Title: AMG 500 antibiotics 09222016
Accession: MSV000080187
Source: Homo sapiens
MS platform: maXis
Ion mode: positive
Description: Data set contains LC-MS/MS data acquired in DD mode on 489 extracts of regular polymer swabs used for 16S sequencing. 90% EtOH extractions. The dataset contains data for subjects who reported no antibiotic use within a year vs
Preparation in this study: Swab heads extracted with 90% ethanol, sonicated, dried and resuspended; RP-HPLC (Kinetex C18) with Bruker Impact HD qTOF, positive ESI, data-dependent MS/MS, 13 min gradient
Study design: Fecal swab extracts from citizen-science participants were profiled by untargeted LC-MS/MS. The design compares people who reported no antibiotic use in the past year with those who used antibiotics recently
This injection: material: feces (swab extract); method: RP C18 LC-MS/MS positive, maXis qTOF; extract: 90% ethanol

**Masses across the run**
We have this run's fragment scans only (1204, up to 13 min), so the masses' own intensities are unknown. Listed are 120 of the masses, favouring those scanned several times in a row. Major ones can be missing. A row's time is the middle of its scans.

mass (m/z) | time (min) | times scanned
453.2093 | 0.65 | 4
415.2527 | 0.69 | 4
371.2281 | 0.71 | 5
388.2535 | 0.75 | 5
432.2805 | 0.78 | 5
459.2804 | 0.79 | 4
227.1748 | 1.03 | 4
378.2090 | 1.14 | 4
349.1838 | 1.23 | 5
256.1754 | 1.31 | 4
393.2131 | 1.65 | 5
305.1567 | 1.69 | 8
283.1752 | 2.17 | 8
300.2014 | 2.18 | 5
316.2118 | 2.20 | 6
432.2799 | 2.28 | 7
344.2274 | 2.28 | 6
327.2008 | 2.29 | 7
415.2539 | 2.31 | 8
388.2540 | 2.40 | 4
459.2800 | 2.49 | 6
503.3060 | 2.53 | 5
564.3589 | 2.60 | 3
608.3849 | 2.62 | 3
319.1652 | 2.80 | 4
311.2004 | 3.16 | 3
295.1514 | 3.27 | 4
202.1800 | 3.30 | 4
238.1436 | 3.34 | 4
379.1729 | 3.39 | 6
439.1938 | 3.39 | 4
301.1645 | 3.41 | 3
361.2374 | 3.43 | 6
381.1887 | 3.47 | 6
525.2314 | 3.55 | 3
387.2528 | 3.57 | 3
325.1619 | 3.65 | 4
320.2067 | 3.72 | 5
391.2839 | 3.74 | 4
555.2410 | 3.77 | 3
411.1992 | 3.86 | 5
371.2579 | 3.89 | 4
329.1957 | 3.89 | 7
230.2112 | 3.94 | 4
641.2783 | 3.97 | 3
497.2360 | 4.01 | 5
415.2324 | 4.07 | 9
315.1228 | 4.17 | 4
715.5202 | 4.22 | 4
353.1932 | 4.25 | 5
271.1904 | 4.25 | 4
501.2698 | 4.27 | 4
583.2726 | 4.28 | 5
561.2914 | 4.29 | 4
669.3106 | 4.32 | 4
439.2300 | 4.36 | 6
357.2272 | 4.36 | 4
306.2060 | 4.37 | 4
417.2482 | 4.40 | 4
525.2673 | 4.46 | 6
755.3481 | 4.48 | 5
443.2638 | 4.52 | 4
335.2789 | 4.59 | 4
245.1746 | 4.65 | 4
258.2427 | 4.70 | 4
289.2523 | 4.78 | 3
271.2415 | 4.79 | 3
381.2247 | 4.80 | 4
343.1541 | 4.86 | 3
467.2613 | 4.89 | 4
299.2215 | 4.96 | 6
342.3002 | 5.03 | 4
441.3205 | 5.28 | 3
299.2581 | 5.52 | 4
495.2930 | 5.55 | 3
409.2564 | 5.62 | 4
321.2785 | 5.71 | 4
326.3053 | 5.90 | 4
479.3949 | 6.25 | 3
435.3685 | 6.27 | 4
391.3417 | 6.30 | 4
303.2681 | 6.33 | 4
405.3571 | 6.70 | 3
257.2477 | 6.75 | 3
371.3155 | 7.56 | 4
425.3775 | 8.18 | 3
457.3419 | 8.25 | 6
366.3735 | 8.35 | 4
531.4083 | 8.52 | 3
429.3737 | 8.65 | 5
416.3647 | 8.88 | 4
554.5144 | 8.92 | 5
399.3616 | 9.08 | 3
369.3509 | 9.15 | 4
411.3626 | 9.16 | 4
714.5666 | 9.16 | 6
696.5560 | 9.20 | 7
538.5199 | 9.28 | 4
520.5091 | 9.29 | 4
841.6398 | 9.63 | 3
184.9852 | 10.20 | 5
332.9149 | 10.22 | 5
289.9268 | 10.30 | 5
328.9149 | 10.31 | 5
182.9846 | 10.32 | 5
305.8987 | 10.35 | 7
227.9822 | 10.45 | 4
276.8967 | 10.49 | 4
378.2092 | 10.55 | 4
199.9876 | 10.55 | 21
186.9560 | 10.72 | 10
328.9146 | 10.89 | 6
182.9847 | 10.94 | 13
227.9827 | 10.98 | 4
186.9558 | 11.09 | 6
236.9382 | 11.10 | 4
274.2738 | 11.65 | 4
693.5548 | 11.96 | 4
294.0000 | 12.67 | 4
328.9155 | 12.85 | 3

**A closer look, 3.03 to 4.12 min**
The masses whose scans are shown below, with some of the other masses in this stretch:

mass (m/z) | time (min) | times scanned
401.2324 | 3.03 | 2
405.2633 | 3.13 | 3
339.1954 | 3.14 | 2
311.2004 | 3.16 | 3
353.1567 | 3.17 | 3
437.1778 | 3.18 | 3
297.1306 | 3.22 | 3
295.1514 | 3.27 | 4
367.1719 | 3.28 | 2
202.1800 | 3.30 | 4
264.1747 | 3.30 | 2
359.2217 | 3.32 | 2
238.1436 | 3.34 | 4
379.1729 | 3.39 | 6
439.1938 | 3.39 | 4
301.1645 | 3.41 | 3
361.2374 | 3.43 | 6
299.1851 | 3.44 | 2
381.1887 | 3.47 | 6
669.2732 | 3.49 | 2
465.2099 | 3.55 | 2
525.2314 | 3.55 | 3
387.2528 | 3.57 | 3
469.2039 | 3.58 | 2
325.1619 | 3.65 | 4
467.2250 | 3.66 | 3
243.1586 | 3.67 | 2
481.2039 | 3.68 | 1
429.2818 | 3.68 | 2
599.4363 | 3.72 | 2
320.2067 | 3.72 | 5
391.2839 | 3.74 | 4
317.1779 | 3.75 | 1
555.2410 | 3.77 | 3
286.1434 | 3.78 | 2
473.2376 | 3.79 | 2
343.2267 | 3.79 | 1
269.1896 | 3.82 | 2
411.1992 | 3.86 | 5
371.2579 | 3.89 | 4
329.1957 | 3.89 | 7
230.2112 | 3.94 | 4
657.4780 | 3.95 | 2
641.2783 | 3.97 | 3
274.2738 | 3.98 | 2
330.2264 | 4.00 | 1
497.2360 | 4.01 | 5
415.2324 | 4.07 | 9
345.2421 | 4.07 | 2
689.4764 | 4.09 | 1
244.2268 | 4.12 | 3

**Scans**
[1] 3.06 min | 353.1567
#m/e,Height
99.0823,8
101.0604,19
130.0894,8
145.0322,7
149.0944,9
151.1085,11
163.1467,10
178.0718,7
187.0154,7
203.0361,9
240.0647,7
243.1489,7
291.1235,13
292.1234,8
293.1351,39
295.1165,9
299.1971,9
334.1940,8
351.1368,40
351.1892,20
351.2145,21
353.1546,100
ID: Ion formula probably C16H26NaO7+.

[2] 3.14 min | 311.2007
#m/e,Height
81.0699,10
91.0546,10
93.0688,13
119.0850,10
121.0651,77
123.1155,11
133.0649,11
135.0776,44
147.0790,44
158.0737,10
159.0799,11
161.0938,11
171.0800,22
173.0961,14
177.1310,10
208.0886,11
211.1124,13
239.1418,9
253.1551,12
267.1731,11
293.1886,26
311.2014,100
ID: Losses from the precursor: H2O to 293.1886. Low-mass fragments fit 123.1155 C9H15+, 119.0850 C9H11+, 93.0688 C7H9+, 81.0699 C6H9+.

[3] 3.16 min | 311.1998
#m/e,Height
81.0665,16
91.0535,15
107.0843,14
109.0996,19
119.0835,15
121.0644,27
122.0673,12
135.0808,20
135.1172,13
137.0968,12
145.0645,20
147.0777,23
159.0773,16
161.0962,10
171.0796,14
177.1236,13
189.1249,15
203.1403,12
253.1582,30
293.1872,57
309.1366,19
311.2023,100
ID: Losses from the precursor: H2O to 293.1872. Candidate ion formulas, none certain: C21H27O2+, score 0.92. Under C21H27O2+: assigned product ions: 293.1872 C21H25O+, 253.1582 C18H21O+, 171.0796 C12H11O+, 145.0645 C10H9O+, 121.0644 C8H9O+, 109.0996 C8H13+, 107.0843 C8H11+, 91.0535 C7H7+.

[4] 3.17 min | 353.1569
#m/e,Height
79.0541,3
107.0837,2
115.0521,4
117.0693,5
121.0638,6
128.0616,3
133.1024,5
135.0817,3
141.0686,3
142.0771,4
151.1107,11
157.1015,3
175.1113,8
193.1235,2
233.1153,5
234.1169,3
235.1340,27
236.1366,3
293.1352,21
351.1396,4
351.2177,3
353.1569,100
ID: Ion formula probably C16H26NaO7+. (p = 0.80).
Fragment ions:
m/z 353.1569 C16H26NaO7+ precursor
m/z 293.1352 C14H22NaO5+ (loss of C2H4O2)
m/z 233.1153 C14H17O3+
m/z 175.1113 C12H15O+
m/z 151.1107 C10H15O+
m/z 142.0771 C11H10+•
m/z 141.0686 C11H9+
m/z 128.0616 C10H8+•
m/z 121.0638 C8H9O+
m/z 117.0693 C9H9+
m/z 79.0541 C6H7+

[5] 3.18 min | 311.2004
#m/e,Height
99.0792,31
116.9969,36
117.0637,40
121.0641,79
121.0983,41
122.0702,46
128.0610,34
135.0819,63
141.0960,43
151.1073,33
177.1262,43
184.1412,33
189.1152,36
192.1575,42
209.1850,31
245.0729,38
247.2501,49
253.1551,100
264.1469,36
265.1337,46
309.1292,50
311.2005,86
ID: Ion formula probably C21H27O2+. Some main peaks are unassigned, so the spectrum may be mixed.

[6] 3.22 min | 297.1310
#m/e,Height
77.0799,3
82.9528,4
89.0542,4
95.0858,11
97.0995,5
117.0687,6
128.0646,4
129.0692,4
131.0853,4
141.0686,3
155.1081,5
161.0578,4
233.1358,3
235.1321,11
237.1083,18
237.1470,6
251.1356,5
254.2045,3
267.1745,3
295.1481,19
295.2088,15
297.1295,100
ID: Ion formula C13H22NaO6+; adduct and structure open. This scan alone may not settle the call.

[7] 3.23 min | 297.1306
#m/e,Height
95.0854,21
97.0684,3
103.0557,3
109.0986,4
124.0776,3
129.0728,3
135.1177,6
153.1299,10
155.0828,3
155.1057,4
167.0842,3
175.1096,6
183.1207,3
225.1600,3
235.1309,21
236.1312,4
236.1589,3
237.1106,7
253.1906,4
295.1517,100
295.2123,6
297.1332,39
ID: Ion formula C13H22NaO6+; adduct and structure open. This scan alone may not settle the call.

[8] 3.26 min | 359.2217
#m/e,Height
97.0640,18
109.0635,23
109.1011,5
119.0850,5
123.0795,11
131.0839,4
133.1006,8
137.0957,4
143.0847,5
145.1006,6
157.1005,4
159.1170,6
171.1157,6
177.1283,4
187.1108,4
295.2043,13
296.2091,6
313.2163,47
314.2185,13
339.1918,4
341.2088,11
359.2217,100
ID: Ion formula C22H31O4+; adduct and structure open. (p = 1.00).
Fragment ions:
m/z 359.2217 C22H31O4+ precursor
m/z 341.2088 C22H29O3+ (loss of H2O)
m/z 295.2043 C21H27O+ (loss of CH2O2 + H2O)
m/z 187.1108 C13H15O+
m/z 171.1157 C13H15+
m/z 157.1005 C12H13+
m/z 145.1006 C11H13+
m/z 143.0847 C11H11+
m/z 137.0957 C9H13O+
m/z 133.1006 C10H13+
m/z 131.0839 C10H11+
m/z 123.0795 C8H11O+
m/z 119.0850 C9H11+
m/z 109.1011 C8H13+
m/z 109.0635 C7H9O+
m/z 97.0640 C6H9O+

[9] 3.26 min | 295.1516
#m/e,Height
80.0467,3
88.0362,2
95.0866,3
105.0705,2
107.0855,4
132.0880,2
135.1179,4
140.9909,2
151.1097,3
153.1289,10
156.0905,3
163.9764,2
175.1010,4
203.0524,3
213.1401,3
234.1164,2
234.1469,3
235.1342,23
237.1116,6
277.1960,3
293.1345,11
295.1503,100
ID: Ion formula probably C14H24NaO5+.

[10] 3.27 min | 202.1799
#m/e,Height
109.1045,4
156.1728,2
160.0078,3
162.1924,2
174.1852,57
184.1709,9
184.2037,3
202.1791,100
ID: Ion C11H24NO2+, likely [M+H]+ of C11H23NO2; structure open. This scan alone may not settle the call. (p = 0.82).
Fragment ions:
m/z 202.1791 C11H24NO2+ precursor
m/z 174.1852 C10H24NO+ (loss of CO)
m/z 156.1728 C10H22N+ (loss of CH2O2)

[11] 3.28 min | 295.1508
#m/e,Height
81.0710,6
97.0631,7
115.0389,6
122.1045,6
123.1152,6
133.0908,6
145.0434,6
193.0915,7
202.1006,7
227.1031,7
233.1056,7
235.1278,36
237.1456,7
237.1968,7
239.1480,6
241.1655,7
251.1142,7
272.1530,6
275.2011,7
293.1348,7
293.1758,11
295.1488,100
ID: Ion formula C14H24NaO5+; adduct and structure open. This scan alone may not settle the call.

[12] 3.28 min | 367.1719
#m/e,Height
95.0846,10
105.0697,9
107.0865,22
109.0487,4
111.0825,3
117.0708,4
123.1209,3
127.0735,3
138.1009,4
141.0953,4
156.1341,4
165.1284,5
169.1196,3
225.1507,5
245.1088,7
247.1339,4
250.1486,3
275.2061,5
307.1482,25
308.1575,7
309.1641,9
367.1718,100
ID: Ion formula probably C17H28NaO7+.

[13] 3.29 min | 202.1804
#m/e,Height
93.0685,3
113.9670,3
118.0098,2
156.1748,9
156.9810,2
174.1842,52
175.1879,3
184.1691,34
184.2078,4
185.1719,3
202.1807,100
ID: Losses from the precursor: H2O to 184.1691, CO to 174.1842, CH2O2 to 156.1748. Candidate ion formulas, none certain: C11H24NO2+, score 0.90. If right, neutral C11H23NO2, [M+H]+. Under C11H24NO2+: fragment formulas: 184.1691 C11H22NO+, 174.1842 C10H24NO+, 93.0685 C7H9+.

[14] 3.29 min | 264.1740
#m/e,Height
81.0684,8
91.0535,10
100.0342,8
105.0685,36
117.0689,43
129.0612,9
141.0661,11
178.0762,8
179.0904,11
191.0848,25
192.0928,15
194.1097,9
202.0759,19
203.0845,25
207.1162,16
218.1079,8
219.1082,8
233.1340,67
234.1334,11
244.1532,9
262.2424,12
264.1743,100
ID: Ion formula C19H22N+; adduct and structure open.

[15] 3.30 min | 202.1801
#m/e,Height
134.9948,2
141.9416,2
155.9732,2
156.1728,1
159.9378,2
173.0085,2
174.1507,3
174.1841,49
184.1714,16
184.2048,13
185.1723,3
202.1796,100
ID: Ion C11H24NO2+, likely [M+H]+ of C11H23NO2; structure open. This scan alone may not settle the call. (p = 0.90).
Fragment ions:
m/z 202.1796 C11H24NO2+ precursor
m/z 174.1841 C10H24NO+ (loss of CO)

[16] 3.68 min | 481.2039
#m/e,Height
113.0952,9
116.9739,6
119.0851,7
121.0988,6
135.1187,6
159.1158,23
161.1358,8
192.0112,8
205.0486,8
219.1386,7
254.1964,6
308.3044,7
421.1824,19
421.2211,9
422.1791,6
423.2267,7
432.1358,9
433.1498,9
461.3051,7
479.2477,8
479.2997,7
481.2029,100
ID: Low-mass fragments fit 159.1158 C12H15+, 119.0851 C9H11+, 113.0952 C7H13O+.

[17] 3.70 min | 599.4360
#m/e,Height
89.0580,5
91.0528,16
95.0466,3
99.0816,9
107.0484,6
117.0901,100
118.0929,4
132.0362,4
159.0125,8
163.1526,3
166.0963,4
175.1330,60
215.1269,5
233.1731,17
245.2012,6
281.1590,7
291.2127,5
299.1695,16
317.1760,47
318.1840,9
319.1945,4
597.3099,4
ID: [M+H]+ of C30H62O11: PPG (10), CC(O)COC(C)COC(C)COC(C)COC(C)COC(C)COC(C)COC(C)COC(C)COC(C)CO, or an isomer much like it. (p = 0.91).
Chance of each structure for C30H62O11 [M+H]+:
PPG (10), CC(O)COC(C)COC(C)COC(C)COC(C)COC(C)COC(C)COC(C)COC(C)COC(C)CO 0.47
CC(O)COC(C)COC(C)COC(C)COC(C)COCC(C)OCC(C)OCC(C)OCC(C)OCC(C)O 0.04
not listed 0.49
Fragment ions:
m/z 299.1695 C12H27O8+
m/z 281.1590 C12H25O7+
m/z 233.1731 C12H25O4+
m/z 215.1269 C11H19O4+
m/z 117.0901 C6H13O2+
m/z 107.0484 C7H7O+
m/z 91.0528 C7H7+

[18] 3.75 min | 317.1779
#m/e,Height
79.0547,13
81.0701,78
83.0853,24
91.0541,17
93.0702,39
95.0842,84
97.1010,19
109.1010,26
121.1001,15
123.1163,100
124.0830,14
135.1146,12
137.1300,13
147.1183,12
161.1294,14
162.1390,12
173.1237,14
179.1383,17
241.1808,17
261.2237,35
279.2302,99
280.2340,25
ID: Low-mass fragments fit 123.1163 C9H15+, 121.1001 C9H13+, 109.1010 C8H13+, 97.1010 C7H13+, 91.0541 C7H7+, 83.0853 C6H11+, 81.0701 C6H9+. Often a marker: 91.0541 (benzyl or tropylium); isomers are possible.

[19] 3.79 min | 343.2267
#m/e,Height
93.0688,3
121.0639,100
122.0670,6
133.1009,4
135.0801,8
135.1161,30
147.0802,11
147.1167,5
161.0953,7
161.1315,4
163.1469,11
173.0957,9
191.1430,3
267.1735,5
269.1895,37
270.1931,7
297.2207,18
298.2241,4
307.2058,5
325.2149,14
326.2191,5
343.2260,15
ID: Ion C22H31O3+, likely [M+H]+ of C22H30O3; structure open. (p = 0.98).
Chance of each structure for C22H30O3 [M+H]+:
3-oxo-23,24-bisnorchola-1,4-dien-22-oate, CC(C(=O)O)C1CCC2C3CCC4=CC(=O)C=CC4(C)C3CCC12C 0.34
not listed 0.66
Fragment ions:
m/z 343.2260 C22H31O3+ precursor
m/z 325.2149 C22H29O2+ (loss of H2O)
m/z 297.2207 C21H29O+ (loss of CH2O2)
m/z 269.1895 C19H25O+ (loss of C3H6O2)
m/z 267.1735 C19H23O+ (loss of C3H8O2)
m/z 173.0957 C12H13O+
m/z 163.1469 C12H19+
m/z 161.0953 C11H13O+
m/z 147.1167 C11H15+
m/z 147.0802 C10H11O+
m/z 135.1161 C10H15+
m/z 135.0801 C9H11O+
m/z 133.1009 C10H13+
m/z 121.0639 C8H9O+

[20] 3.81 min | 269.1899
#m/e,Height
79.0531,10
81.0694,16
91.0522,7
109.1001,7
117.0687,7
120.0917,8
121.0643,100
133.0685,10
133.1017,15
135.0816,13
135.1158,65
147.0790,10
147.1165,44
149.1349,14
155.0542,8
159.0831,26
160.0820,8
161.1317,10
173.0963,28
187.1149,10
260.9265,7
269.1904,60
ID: Candidate ion formulas, none certain: C19H25O+, score 0.91. Under C19H25O+: assigned ions: 161.1317 C12H17+, 147.1165 C11H15+, 147.0790 C10H11O+, 135.1158 C10H15+, 121.0643 C8H9O+, 117.0687 C9H9+, 109.1001 C8H13+, 81.0694 C6H9+, 79.0531 C6H7+.

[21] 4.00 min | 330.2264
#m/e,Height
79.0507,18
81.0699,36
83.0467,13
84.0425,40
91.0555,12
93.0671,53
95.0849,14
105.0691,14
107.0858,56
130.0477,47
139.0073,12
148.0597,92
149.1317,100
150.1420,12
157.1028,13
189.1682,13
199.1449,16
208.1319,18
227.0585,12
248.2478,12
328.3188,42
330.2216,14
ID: Ion formula C17H32NO5+; adduct and structure open.

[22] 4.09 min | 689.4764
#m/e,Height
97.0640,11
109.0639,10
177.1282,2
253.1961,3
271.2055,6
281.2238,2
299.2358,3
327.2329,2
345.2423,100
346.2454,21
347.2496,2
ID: Ion formula probably C44H65O6+. Another ion of the same compound would help confirm this.

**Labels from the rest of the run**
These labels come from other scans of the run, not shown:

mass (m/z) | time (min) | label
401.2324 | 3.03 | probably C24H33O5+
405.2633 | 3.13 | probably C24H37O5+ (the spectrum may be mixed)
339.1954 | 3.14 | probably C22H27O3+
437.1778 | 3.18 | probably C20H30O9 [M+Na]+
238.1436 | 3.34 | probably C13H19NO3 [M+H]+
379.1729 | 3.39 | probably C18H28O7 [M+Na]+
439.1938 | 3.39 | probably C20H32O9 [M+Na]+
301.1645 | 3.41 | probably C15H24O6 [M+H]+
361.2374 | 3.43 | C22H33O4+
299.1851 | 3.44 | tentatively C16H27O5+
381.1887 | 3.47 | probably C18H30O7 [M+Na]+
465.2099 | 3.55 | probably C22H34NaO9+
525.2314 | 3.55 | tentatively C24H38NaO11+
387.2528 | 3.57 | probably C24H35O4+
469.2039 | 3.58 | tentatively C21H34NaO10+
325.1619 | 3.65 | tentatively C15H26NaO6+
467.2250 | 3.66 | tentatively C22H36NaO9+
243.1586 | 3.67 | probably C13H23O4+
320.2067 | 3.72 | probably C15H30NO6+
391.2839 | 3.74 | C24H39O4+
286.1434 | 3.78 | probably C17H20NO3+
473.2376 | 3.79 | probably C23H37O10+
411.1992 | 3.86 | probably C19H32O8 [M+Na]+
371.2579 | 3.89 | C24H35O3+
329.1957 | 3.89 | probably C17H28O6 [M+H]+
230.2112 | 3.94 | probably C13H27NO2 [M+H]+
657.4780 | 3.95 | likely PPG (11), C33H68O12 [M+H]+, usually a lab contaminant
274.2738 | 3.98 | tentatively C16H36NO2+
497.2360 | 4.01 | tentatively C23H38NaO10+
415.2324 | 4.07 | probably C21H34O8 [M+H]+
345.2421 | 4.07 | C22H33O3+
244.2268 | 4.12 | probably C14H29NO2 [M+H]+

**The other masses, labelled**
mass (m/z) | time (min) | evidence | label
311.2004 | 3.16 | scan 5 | tentatively C21H27O2+ (the spectrum may be mixed)
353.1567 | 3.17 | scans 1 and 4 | tentatively C16H26NaO7+
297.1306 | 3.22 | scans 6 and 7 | probably C13H22NaO6+
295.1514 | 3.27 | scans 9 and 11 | tentatively C14H24NaO5+
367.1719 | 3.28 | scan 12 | tentatively C17H28NaO7+
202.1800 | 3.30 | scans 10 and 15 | probably C11H23NO2 [M+H]+
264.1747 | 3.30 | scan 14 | probably C19H22N+
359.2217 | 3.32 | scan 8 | C22H31O4+
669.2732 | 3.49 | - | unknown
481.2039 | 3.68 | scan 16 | unknown
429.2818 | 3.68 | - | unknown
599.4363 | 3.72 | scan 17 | PPG (10) or an isomer, C30H62O11 [M+H]+, usually a lab contaminant
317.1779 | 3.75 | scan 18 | unknown
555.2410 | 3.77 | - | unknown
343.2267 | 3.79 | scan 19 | probably C22H30O3 [M+H]+
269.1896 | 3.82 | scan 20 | unknown
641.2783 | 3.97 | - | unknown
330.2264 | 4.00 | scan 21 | probably C17H32NO5+
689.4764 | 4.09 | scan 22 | tentatively C44H65O6+